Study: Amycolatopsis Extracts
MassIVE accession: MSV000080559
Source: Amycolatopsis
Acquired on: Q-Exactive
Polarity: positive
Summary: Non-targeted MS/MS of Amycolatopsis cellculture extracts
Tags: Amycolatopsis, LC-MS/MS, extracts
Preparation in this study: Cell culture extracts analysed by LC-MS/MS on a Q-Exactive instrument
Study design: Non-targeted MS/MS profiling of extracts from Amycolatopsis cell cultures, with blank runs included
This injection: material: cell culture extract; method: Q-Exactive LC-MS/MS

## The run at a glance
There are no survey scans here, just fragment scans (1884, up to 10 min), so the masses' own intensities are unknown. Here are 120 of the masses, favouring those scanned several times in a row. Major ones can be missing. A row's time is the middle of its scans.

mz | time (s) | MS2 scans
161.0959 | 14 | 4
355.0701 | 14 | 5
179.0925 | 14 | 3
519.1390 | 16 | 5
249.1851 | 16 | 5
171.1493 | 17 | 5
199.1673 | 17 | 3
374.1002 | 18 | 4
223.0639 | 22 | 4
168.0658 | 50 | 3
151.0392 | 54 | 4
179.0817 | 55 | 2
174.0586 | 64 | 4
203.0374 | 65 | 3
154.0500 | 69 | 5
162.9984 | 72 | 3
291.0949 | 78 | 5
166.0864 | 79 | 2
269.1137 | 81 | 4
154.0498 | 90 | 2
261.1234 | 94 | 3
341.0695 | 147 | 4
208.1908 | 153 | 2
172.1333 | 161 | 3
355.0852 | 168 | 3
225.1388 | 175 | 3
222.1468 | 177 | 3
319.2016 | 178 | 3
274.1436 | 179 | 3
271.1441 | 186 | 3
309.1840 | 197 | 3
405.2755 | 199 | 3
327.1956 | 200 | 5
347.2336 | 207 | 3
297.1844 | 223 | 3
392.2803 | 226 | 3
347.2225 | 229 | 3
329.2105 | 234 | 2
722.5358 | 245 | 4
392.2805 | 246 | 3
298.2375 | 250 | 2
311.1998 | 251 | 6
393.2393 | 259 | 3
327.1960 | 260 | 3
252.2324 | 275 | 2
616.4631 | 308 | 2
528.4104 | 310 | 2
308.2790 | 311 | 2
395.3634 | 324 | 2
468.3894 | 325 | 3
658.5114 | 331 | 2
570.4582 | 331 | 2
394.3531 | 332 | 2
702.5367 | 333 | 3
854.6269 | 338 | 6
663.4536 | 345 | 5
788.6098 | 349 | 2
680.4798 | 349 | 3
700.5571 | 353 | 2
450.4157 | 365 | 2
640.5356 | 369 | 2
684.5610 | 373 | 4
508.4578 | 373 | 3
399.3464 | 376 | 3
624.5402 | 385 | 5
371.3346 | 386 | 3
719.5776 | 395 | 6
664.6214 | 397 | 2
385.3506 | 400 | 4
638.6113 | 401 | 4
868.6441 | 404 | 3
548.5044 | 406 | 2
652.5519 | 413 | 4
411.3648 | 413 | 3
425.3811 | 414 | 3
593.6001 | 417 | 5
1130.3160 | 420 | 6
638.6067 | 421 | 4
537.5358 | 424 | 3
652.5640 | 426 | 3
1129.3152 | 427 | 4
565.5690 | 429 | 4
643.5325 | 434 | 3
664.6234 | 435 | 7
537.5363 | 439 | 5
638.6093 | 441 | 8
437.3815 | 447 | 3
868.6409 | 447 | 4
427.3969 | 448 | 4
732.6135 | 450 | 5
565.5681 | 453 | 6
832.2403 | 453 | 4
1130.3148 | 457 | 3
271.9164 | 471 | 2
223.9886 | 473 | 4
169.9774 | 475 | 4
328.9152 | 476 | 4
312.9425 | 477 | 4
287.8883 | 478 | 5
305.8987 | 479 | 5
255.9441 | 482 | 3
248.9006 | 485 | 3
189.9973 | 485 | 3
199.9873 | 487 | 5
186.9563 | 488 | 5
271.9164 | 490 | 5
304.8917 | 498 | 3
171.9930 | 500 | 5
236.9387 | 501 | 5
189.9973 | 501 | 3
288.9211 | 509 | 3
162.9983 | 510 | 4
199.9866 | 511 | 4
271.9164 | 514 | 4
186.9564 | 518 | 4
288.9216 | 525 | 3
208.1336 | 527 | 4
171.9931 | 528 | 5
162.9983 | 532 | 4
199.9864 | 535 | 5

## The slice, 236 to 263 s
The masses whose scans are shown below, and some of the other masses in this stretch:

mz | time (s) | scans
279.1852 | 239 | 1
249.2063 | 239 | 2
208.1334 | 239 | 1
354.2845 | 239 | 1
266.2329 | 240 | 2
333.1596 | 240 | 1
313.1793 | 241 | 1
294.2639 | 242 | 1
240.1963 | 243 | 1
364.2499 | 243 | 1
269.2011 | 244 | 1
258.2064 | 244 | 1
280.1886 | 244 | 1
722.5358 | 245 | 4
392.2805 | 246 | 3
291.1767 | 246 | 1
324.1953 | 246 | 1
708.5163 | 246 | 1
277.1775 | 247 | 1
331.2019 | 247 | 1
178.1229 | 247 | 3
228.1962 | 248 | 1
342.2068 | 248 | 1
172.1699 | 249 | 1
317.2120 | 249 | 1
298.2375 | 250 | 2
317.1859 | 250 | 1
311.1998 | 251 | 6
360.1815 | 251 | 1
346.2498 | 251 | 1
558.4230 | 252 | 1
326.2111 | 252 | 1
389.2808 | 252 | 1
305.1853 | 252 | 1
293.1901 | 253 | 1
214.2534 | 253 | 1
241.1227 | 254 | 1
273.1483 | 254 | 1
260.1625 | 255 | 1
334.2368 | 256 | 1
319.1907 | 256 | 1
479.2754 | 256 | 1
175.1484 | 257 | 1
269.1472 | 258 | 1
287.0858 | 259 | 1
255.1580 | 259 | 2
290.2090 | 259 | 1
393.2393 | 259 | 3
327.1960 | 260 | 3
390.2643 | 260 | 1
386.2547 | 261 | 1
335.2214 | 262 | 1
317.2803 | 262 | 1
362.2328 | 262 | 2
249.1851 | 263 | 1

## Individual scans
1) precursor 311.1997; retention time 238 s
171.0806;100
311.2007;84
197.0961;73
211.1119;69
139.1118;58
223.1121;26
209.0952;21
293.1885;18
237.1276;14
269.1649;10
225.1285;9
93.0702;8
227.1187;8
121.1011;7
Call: Composition C21H27O2+; not identified further. (p = 1.00).
Fragment ions: m/z 93.0702 C7H9+; m/z 121.1011 C9H13+; m/z 139.1118 C9H15O+; m/z 171.0806 C12H11O+; m/z 197.0961 C14H13O+; m/z 209.0952 C15H13O+; m/z 211.1119 C15H15O+; m/z 223.1121 C16H15O+ loss of C5H12O; m/z 225.1285 C16H17O+ loss of C5H10O; m/z 237.1276 C17H17O+ loss of C4H10O; m/z 293.1885 C21H25O+ loss of H2O; m/z 311.2007 C21H27O2+ (precursor)

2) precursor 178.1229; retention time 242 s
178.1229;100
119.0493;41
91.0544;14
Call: Composition C11H16NO+; not identified further. (p = 1.00).
Fragment ions: m/z 91.0544 C7H7+ loss of C4H9NO; m/z 119.0493 C8H7O+ loss of C3H9N; m/z 178.1229 C11H16NO+ (precursor)
Candidates for C11H16NO [M]+, with the chance of each: trimethyl(phenacyl)azanium, C[N+](C)(C)CC(=O)c1ccccc1 (0.28); (2-formylphenyl)methyl-trimethylazanium, C[N+](C)(C)Cc1ccccc1C=O (0.18); [(E)-2-(4-hydroxyphenyl)ethenyl]-trimethylazanium, C[N+](C)(C)C=Cc1ccc(O)cc1 (0.13); trimethyl-(4-methylbenzoyl)azanium, Cc1ccc(C(=O)[N+](C)(C)C)cc1 (0.05); not listed (0.36)

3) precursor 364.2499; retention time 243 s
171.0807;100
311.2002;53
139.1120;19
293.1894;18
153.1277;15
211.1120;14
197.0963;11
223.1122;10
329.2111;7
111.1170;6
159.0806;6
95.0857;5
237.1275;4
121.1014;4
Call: Best ion formula, uncertain: C21H34NO4+. This scan alone may not settle the call. (p = 0.73).
Fragment ions: m/z 95.0857 C7H11+; m/z 111.1170 C8H15+; m/z 139.1120 C9H15O+; m/z 153.1277 C10H17O+; m/z 159.0806 C11H11O+; m/z 171.0807 C12H11O+; m/z 197.0963 C14H13O+; m/z 293.1894 C21H25O+; m/z 311.2002 C21H27O2+ loss of 2 H2O + NH3; m/z 329.2111 C21H29O3+ loss of H2O + NH3

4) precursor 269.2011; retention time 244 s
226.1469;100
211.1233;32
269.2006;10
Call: C18H25N2+; most likely C18H24N2 as [M+H]+. No structure assigned. (p = 1.00).
Fragment ions: m/z 211.1233 C14H15N2+ loss of C4H10; m/z 226.1469 C15H18N2+•; m/z 269.2006 C18H25N2+ (precursor)
Candidates for C18H24N2 [M+H]+, with the chance of each: 4-N-phenyl-1-N,4-N-di(propan-2-yl)benzene-1,4-diamine, CC(C)Nc1ccc(N(c2ccccc2)C(C)C)cc1 (0.12); N-propan-2-yl-4-[4-(propan-2-ylamino)phenyl]aniline, CC(C)Nc1ccc(-c2ccc(NC(C)C)cc2)cc1 (0.03); not listed (0.85)

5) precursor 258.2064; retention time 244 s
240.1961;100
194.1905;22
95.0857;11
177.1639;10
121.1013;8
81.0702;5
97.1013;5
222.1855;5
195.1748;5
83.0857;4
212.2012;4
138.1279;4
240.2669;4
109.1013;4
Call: C14H28NO3+; most likely C14H27NO3 as [M+H]+. No structure assigned. (p = 1.00). Likely class: Fatty Acyls.
Fragment ions: m/z 81.0702 C6H9+; m/z 83.0857 C6H11+; m/z 95.0857 C7H11+; m/z 97.1013 C7H13+; m/z 121.1013 C9H13+; m/z 138.1279 C9H16N+; m/z 177.1639 C13H21+; m/z 194.1905 C13H24N+ loss of CH2O2 + H2O; m/z 195.1748 C13H23O+ loss of CH5NO2; m/z 212.2012 C13H26NO+ loss of CH2O2; m/z 222.1855 C14H24NO+ loss of 2 H2O; m/z 240.1961 C14H26NO2+ loss of H2O
Candidates for C14H27NO3 [M+H]+, with the chance of each: 14-amino-14-oxotetradecanoic acid, NC(=O)CCCCCCCCCCCCC(=O)O (in silico) (0.12); 14-amino-7-oxotetradecanoic acid, NCCCCCCCC(=O)CCCCCC(=O)O (0.06); not listed (0.82)

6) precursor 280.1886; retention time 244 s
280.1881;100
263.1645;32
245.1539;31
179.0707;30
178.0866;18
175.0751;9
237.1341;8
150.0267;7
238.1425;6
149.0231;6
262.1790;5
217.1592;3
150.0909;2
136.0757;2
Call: Appears at about the same time as scan 5, and the two masses fit one molecule, C14H27NO3, as [M+H]+ there and [M+Na]+ here. Without that clue: Precursor loses H2O to 262.1790, C3H6 to 238.1425. No formula scored well. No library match.

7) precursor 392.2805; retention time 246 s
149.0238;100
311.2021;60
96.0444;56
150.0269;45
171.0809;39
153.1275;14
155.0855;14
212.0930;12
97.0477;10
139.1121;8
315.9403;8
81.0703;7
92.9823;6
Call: Best ion formula, uncertain: C23H38NO4+. This scan alone may not settle the call. (p = 0.83).
Fragment ions: m/z 81.0703 C6H9+; m/z 96.0444 C5H6NO+; m/z 139.1121 C9H15O+; m/z 149.0238 C8H5O3+; m/z 153.1275 C10H17O+; m/z 155.0855 C12H11+; m/z 171.0809 C12H11O+; m/z 212.0930 C10H14NO4+; m/z 311.2021 C21H27O2+

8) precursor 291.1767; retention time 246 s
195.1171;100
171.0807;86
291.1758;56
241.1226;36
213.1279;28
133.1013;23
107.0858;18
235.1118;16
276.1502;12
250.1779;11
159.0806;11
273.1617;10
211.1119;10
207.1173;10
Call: Small ions: 133.1013 C10H13+, 107.0858 C8H11+. No formula scored well. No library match.

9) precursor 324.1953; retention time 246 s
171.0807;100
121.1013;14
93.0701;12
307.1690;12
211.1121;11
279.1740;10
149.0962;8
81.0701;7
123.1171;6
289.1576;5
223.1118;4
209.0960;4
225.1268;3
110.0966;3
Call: Best ion formula, uncertain: C21H26NO2+. (p = 0.82).
Fragment ions: m/z 81.0701 C6H9+; m/z 93.0701 C7H9+; m/z 121.1013 C9H13+; m/z 123.1171 C9H15+; m/z 149.0962 C10H13O+; m/z 171.0807 C12H11O+; m/z 211.1121 C15H15O+; m/z 223.1118 C16H15O+; m/z 279.1740 C20H23O+ loss of CH3NO; m/z 289.1576 C21H21O+ loss of H2O + NH3; m/z 307.1690 C21H23O2+ loss of NH3

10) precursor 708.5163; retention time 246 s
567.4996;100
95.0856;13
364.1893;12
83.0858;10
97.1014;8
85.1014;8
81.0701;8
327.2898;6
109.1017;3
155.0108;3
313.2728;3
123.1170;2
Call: Lipid PE 32:0;O (C37H74NO9P, [M+H]+); chains and positions are not fixed. (p = 0.95).
Fragment ions: m/z 81.0701 C6H9+; m/z 83.0858 C6H11+; m/z 85.1014 C6H13+; m/z 95.0856 C7H11+; m/z 97.1014 C7H13+; m/z 327.2898 C20H39O3+; m/z 567.4996 C35H67O5+

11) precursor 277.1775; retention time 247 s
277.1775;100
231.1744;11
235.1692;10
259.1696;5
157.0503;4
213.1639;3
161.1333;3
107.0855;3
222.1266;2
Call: Small ions: 107.0855 C8H11+. No formula scored well. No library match.

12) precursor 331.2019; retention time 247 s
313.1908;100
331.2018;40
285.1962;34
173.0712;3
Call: C19H27N2O3+; most likely C19H26N2O3 as [M+H]+. No structure assigned. (p = 0.91).
Fragment ions: m/z 285.1962 C18H25N2O+ loss of CH2O2; m/z 313.1908 C19H25N2O2+ loss of H2O; m/z 331.2018 C19H27N2O3+ (precursor)

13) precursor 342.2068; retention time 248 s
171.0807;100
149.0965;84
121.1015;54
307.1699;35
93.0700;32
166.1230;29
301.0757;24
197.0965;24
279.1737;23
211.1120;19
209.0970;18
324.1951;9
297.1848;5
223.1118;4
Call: Composition C21H28NO3+; not identified further. (p = 0.98).
Fragment ions: m/z 93.0700 C7H9+; m/z 121.1015 C9H13+; m/z 149.0965 C10H13O+; m/z 166.1230 C10H16NO+; m/z 171.0807 C12H11O+; m/z 197.0965 C14H13O+; m/z 209.0970 C15H13O+; m/z 211.1120 C15H15O+; m/z 223.1118 C16H15O+; m/z 279.1737 C20H23O+ loss of CH5NO2; m/z 297.1848 C20H25O2+ loss of CH3NO; m/z 307.1699 C21H23O2+ loss of H2O + NH3; m/z 324.1951 C21H26NO2+ loss of H2O

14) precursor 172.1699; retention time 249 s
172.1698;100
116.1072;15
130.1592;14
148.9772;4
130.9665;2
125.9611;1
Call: C10H22NO+; most likely C10H21NO as [M+H]+. No structure assigned. (p = 0.97). Likely class: Carboxylic acids and derivatives.
Fragment ions: m/z 116.1072 C6H14NO+ loss of C4H8; m/z 130.1592 C8H20N+ loss of C2H2O; m/z 172.1698 C10H22NO+ (precursor)
Candidates for C10H21NO [M+H]+, with the chance of each: N,N-Dibutylacetamide, CCCCN(CCCC)C(C)=O (0.17); not listed (0.83)

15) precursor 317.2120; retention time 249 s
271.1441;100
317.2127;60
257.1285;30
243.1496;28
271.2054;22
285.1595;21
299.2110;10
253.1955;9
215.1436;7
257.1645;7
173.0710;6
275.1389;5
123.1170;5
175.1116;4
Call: Best ion formula, uncertain: C20H29O3+. Much of the strong signal is not assigned to this ion.

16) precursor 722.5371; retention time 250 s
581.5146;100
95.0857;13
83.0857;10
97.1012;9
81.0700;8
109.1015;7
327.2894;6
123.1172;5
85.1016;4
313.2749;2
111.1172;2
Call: Best ion formula, uncertain: C38H77NO9P+. (p = 0.65).
Fragment ions: m/z 81.0700 C6H9+; m/z 83.0857 C6H11+; m/z 85.1016 C6H13+; m/z 95.0857 C7H11+; m/z 97.1012 C7H13+; m/z 109.1015 C8H13+; m/z 123.1172 C9H15+; m/z 327.2894 C20H39O3+; m/z 581.5146 C36H69O5+

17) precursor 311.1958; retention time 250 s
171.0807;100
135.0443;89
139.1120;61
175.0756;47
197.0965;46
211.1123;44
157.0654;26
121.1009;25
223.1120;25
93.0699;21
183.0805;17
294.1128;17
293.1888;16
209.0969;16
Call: Small ions: 121.1009 C9H13+, 93.0699 C7H9+. No formula scored well. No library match.

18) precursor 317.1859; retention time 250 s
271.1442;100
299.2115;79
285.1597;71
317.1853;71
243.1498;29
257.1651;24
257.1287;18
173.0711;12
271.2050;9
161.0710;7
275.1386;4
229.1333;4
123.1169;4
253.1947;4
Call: Best structure, with high confidence: Amquinate, CCCc1cc2c(O)c(C(=O)OC)cnc2cc1N(CC)CC (C18H24N2O3, [M+H]+). (p = 0.93). Likely class: Diazanaphthalenes.
Fragment ions: m/z 161.0710 C9H9N2O+; m/z 173.0711 C10H9N2O+; m/z 243.1498 C15H19N2O+ loss of C3H6O2; m/z 257.1287 C15H17N2O2+ loss of C3H8O; m/z 257.1651 C16H21N2O+ (piece *c1cnc2cc(N(CC)CC)c(CCC)cc2c1O); m/z 271.1442 C16H19N2O2+ loss of C2H6O; m/z 275.1386 C15H19N2O3+ loss of C3H6; m/z 285.1597 C17H21N2O2+ loss of CH4O; m/z 317.1853 C18H25N2O3+ (precursor)
Candidates for C18H24N2O3 [M+H]+, with the chance of each: Amquinate, CCCc1cc2c(O)c(C(=O)OC)cnc2cc1N(CC)CC (0.93); not listed (0.07)

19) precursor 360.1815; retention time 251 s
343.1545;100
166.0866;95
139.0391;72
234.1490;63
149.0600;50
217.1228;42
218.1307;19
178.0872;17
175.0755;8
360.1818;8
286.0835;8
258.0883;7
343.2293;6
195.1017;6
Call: Best ion formula, uncertain: C20H26NO5+. (p = 0.89).
Fragment ions: m/z 139.0391 C7H7O3+; m/z 149.0600 C9H9O2+; m/z 166.0866 C9H12NO2+; m/z 175.0755 C11H11O2+; m/z 178.0872 C10H12NO2+; m/z 195.1017 C11H15O3+; m/z 217.1228 C14H17O2+; m/z 218.1307 C14H18O2+•; m/z 234.1490 C14H20NO2+; m/z 343.1545 C20H23O5+ loss of NH3; m/z 360.1818 C20H26NO5+ (precursor)

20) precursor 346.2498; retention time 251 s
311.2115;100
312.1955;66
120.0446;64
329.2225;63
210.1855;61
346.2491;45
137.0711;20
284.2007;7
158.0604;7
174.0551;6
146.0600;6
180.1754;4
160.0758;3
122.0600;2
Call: Composition C20H32N3O2+; not identified further. (p = 0.96).
Fragment ions: m/z 120.0446 C7H6NO+; m/z 137.0711 C7H9N2O+; m/z 146.0600 C9H8NO+; m/z 158.0604 C10H8NO+; m/z 174.0551 C10H8NO2+; m/z 180.1754 C12H22N+; m/z 210.1855 C13H24NO+; m/z 284.2007 C19H26NO+ loss of CH6N2O; m/z 311.2115 C20H27N2O+ loss of H2O + NH3; m/z 329.2225 C20H29N2O2+ loss of NH3; m/z 346.2491 C20H32N3O2+ (precursor)

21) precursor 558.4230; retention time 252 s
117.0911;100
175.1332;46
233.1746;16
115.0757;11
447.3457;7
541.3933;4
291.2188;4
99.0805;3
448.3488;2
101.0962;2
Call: Tentatively PPG (9), CC(O)COC(C)COC(C)COC(C)COC(C)COC(C)COC(C)COC(C)COC(C)CO (C27H56O10, [M+NH4]+). (p = 0.67). Likely class: Organooxygen compounds.
Fragment ions: m/z 115.0757 C6H11O2+; m/z 117.0911 C6H13O2+; m/z 175.1332 C9H19O3+; m/z 233.1746 C12H25O4+; m/z 541.3933 C27H57O10+ loss of NH3
Candidates for C27H56O10 [M+NH4]+, with the chance of each: PPG (9), CC(O)COC(C)COC(C)COC(C)COC(C)COC(C)COC(C)COC(C)COC(C)CO (0.67); not listed (0.33)

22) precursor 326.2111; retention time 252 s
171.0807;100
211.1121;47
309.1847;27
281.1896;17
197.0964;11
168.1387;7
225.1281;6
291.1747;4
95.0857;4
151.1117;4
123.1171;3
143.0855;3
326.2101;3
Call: Composition C21H28NO2+; not identified further. (p = 0.97). Likely class: Naphthalenes.
Fragment ions: m/z 168.1387 C10H18NO+; m/z 171.0807 C12H11O+; m/z 197.0964 C14H13O+; m/z 211.1121 C15H15O+; m/z 225.1281 C16H17O+; m/z 281.1896 C20H25O+ loss of CH3NO; m/z 291.1747 C21H23O+ loss of H2O + NH3; m/z 309.1847 C21H25O2+ loss of NH3; m/z 326.2101 C21H28NO2+ (precursor)

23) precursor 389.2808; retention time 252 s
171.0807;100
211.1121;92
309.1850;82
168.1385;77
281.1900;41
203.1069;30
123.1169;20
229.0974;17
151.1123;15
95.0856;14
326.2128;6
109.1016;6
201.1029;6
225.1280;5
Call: Small ions: 151.1123 C10H15O+, 123.1169 C9H15+, 109.1016 C8H13+, 95.0856 C7H11+. Formula candidates: C23H37N2O3+, score 0.30. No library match.

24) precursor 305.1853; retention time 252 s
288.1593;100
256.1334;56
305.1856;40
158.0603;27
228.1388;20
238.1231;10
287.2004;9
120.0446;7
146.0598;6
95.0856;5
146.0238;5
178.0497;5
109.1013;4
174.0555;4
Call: C17H25N2O3+; most likely C17H24N2O3 as [M+H]+. No structure assigned. (p = 0.72).
Fragment ions: m/z 95.0856 C7H11+; m/z 109.1013 C8H13+; m/z 120.0446 C7H6NO+; m/z 146.0598 C9H8NO+; m/z 158.0603 C10H8NO+; m/z 178.0497 C9H8NO3+; m/z 228.1388 C15H18NO+ loss of C2H7NO2; m/z 238.1231 C16H16NO+; m/z 256.1334 C16H18NO2+; m/z 288.1593 C17H22NO3+ loss of NH3; m/z 305.1856 C17H25N2O3+ (precursor)

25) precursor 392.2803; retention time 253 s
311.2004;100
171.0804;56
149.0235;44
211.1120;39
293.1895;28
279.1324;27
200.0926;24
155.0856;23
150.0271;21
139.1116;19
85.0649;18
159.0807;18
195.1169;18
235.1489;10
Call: Best ion formula, uncertain: C23H38NO4+. (p = 0.87).
Fragment ions: m/z 85.0649 C5H9O+; m/z 139.1116 C9H15O+; m/z 149.0235 C8H5O3+; m/z 155.0856 C12H11+; m/z 159.0807 C11H11O+; m/z 171.0804 C12H11O+; m/z 195.1169 C15H15+; m/z 200.0926 C9H14NO4+; m/z 211.1120 C15H15O+; m/z 293.1895 C21H25O+; m/z 311.2004 C21H27O2+

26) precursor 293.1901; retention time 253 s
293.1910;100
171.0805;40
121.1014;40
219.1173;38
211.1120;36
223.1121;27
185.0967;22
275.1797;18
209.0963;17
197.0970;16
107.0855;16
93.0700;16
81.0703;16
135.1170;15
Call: Best ion formula, uncertain: C21H25O+. (p = 0.85).
Fragment ions: m/z 81.0703 C6H9+; m/z 93.0700 C7H9+; m/z 107.0855 C8H11+; m/z 121.1014 C9H13+; m/z 135.1170 C10H15+; m/z 171.0805 C12H11O+; m/z 185.0967 C13H13O+; m/z 197.0970 C14H13O+ loss of C7H12; m/z 209.0963 C15H13O+ loss of C6H12; m/z 211.1120 C15H15O+ loss of C6H10; m/z 219.1173 C17H15+ loss of C4H10O; m/z 223.1121 C16H15O+ loss of C5H10; m/z 275.1797 C21H23+ loss of H2O; m/z 293.1910 C21H25O+ (precursor)

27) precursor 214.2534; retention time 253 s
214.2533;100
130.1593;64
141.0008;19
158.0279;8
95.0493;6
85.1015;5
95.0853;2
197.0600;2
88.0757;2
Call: C14H32N+; most likely C14H31N as [M+H]+. No structure assigned. (p = 0.89). Likely class: Organonitrogen compounds.
Fragment ions: m/z 85.1015 C6H13+; m/z 130.1593 C8H20N+ loss of C6H12; m/z 214.2533 C14H32N+ (precursor)
Candidates for C14H31N [M+H]+, with the chance of each: N-(3-methylpentan-2-yl)octan-1-amine, CCCCCCCCNC(C)C(C)CC (0.37); N-hexan-2-yloctan-1-amine, CCCCCCCCNC(C)CCCC (0.04); not listed (0.59)

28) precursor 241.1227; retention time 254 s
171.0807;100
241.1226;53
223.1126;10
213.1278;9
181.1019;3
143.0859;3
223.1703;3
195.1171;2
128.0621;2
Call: Composition C16H17O2+; not identified further. (p = 1.00).
Fragment ions: m/z 171.0807 C12H11O+ loss of C4H6O; m/z 213.1278 C15H17O+ loss of CO; m/z 223.1126 C16H15O+ loss of H2O; m/z 241.1226 C16H17O2+ (precursor)

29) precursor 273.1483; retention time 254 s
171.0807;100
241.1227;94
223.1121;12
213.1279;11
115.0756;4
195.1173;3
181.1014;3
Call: Composition C17H21O3+; not identified further. (p = 0.99). Likely class: Naphthalenes.
Fragment ions: m/z 171.0807 C12H11O+; m/z 213.1279 C15H17O+ loss of C2H4O2; m/z 223.1121 C16H15O+; m/z 241.1227 C16H17O2+ loss of CH4O

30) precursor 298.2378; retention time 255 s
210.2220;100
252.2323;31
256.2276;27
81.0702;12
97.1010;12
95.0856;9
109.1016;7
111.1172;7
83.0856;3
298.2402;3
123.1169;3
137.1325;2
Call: C17H32NO3+; most likely C17H31NO3 as [M+H]+. No structure assigned. (p = 0.96). Likely class: Carboxylic acids and derivatives.
Fragment ions: m/z 81.0702 C6H9+; m/z 95.0856 C7H11+; m/z 97.1010 C7H13+; m/z 109.1016 C8H13+; m/z 111.1172 C8H15+; m/z 210.2220 C14H28N+ loss of C3H4O3; m/z 252.2323 C16H30NO+ loss of CH2O2; m/z 256.2276 C15H30NO2+ loss of C2H2O; m/z 298.2402 C17H32NO3+ (precursor)

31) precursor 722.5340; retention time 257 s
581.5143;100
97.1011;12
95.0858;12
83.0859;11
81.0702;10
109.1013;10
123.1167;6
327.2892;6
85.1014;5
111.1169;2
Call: Best ion formula, uncertain: C38H77NO9P+. (p = 0.65).
Fragment ions: m/z 81.0702 C6H9+; m/z 83.0859 C6H11+; m/z 85.1014 C6H13+; m/z 95.0858 C7H11+; m/z 97.1011 C7H13+; m/z 109.1013 C8H13+; m/z 123.1167 C9H15+; m/z 327.2892 C20H39O3+; m/z 581.5143 C36H69O5+

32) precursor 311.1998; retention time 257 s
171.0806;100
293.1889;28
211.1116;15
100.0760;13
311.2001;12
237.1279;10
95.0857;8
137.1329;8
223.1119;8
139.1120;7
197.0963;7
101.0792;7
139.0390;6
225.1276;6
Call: Composition C21H27O2+; not identified further. (p = 1.00).
Fragment ions: m/z 95.0857 C7H11+; m/z 137.1329 C10H17+; m/z 139.1120 C9H15O+; m/z 171.0806 C12H11O+; m/z 197.0963 C14H13O+; m/z 211.1116 C15H15O+; m/z 223.1119 C16H15O+ loss of C5H12O; m/z 225.1276 C16H17O+ loss of C5H10O; m/z 237.1279 C17H17O+ loss of C4H10O; m/z 293.1889 C21H25O+ loss of H2O; m/z 311.2001 C21H27O2+ (precursor)

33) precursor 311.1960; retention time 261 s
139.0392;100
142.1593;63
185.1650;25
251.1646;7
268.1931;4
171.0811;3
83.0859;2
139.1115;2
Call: Best ion formula, uncertain: C16H27N2O4+. (p = 0.52).
Fragment ions: m/z 139.0392 C7H7O3+; m/z 142.1593 C9H20N+; m/z 185.1650 C10H21N2O+; m/z 251.1646 C15H23O3+ loss of CH4N2O

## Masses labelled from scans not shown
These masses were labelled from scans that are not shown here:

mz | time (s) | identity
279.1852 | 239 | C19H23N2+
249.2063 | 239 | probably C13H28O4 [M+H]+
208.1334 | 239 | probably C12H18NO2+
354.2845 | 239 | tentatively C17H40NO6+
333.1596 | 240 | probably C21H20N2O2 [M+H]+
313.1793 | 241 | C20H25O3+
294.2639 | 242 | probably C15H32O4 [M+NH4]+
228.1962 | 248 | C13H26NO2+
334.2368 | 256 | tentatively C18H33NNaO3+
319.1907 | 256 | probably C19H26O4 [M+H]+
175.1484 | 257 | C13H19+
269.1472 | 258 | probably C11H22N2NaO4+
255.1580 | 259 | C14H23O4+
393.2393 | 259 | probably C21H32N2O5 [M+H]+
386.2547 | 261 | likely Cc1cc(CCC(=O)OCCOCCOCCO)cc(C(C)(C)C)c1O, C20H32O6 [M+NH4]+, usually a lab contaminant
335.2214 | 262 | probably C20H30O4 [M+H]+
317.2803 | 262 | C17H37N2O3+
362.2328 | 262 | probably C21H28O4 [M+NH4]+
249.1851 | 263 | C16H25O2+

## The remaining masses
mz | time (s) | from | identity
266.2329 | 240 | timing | probably [M+NH4]+ of the molecule that gives 249.2063 (C13H28O4)
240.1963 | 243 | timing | probably [M+H-H2O]+ of the molecule that gives 258.2064 (C14H27NO3)
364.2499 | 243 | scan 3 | tentatively C21H34NO4+
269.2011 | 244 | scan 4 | probably C18H24N2 [M+H]+
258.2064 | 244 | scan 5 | probably C14H27NO3 [M+H]+
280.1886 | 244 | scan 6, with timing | probably [M+Na]+ of the molecule that gives 258.2064 (C14H27NO3)
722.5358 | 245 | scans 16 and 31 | tentatively C38H77NO9P+
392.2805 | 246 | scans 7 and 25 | tentatively C23H38NO4+
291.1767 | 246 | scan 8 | no label
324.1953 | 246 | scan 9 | tentatively C21H26NO2+
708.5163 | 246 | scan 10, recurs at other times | PE 32:0;O, C37H74NO9P [M+H]+ (perhaps background, or a peak's tail)
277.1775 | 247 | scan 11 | no label
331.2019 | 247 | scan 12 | probably C19H26N2O3 [M+H]+
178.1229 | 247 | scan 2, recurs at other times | C11H16NO+ (perhaps background, or a peak's tail)
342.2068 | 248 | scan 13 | C21H28NO3+
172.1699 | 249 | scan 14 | probably C10H21NO [M+H]+
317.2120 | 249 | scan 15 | tentatively C20H29O3+ (the spectrum may be mixed)
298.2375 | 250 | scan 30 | probably C17H31NO3 [M+H]+
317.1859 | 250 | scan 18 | Amquinate, C18H24N2O3 [M+H]+
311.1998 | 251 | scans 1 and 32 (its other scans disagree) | C21H27O2+
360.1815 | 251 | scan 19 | tentatively C20H26NO5+
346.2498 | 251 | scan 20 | C20H32N3O2+
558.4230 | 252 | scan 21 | tentatively PPG (9), C27H56O10 [M+NH4]+, usually a lab contaminant
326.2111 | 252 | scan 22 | C21H28NO2+
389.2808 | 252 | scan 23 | no label
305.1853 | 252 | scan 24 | probably C17H24N2O3 [M+H]+
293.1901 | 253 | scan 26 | tentatively C21H25O+
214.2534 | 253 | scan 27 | probably C14H31N [M+H]+
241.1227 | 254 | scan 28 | C16H17O2+
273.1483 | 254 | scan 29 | C17H21O3+
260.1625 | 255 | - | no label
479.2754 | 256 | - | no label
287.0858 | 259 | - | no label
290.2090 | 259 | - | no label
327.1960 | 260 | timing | probably [M+H-H2O]+ of the molecule that gives 362.2328 (C21H28O4)
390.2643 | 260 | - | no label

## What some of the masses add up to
- At 239 s, 2 masses probably come from one molecule, C13H28O4: 249.2063 [M+H]+ and 266.2329 [M+NH4]+.
- At 244 s, 3 masses probably come from one molecule, C14H27NO3: 258.2064 [M+H]+, 280.1886 [M+Na]+ and 240.1963 [M+H-H2O]+.
- At 262 s, 2 masses probably come from one molecule, C21H28O4: 362.2328 [M+NH4]+ and 327.1960 [M+H-H2O]+.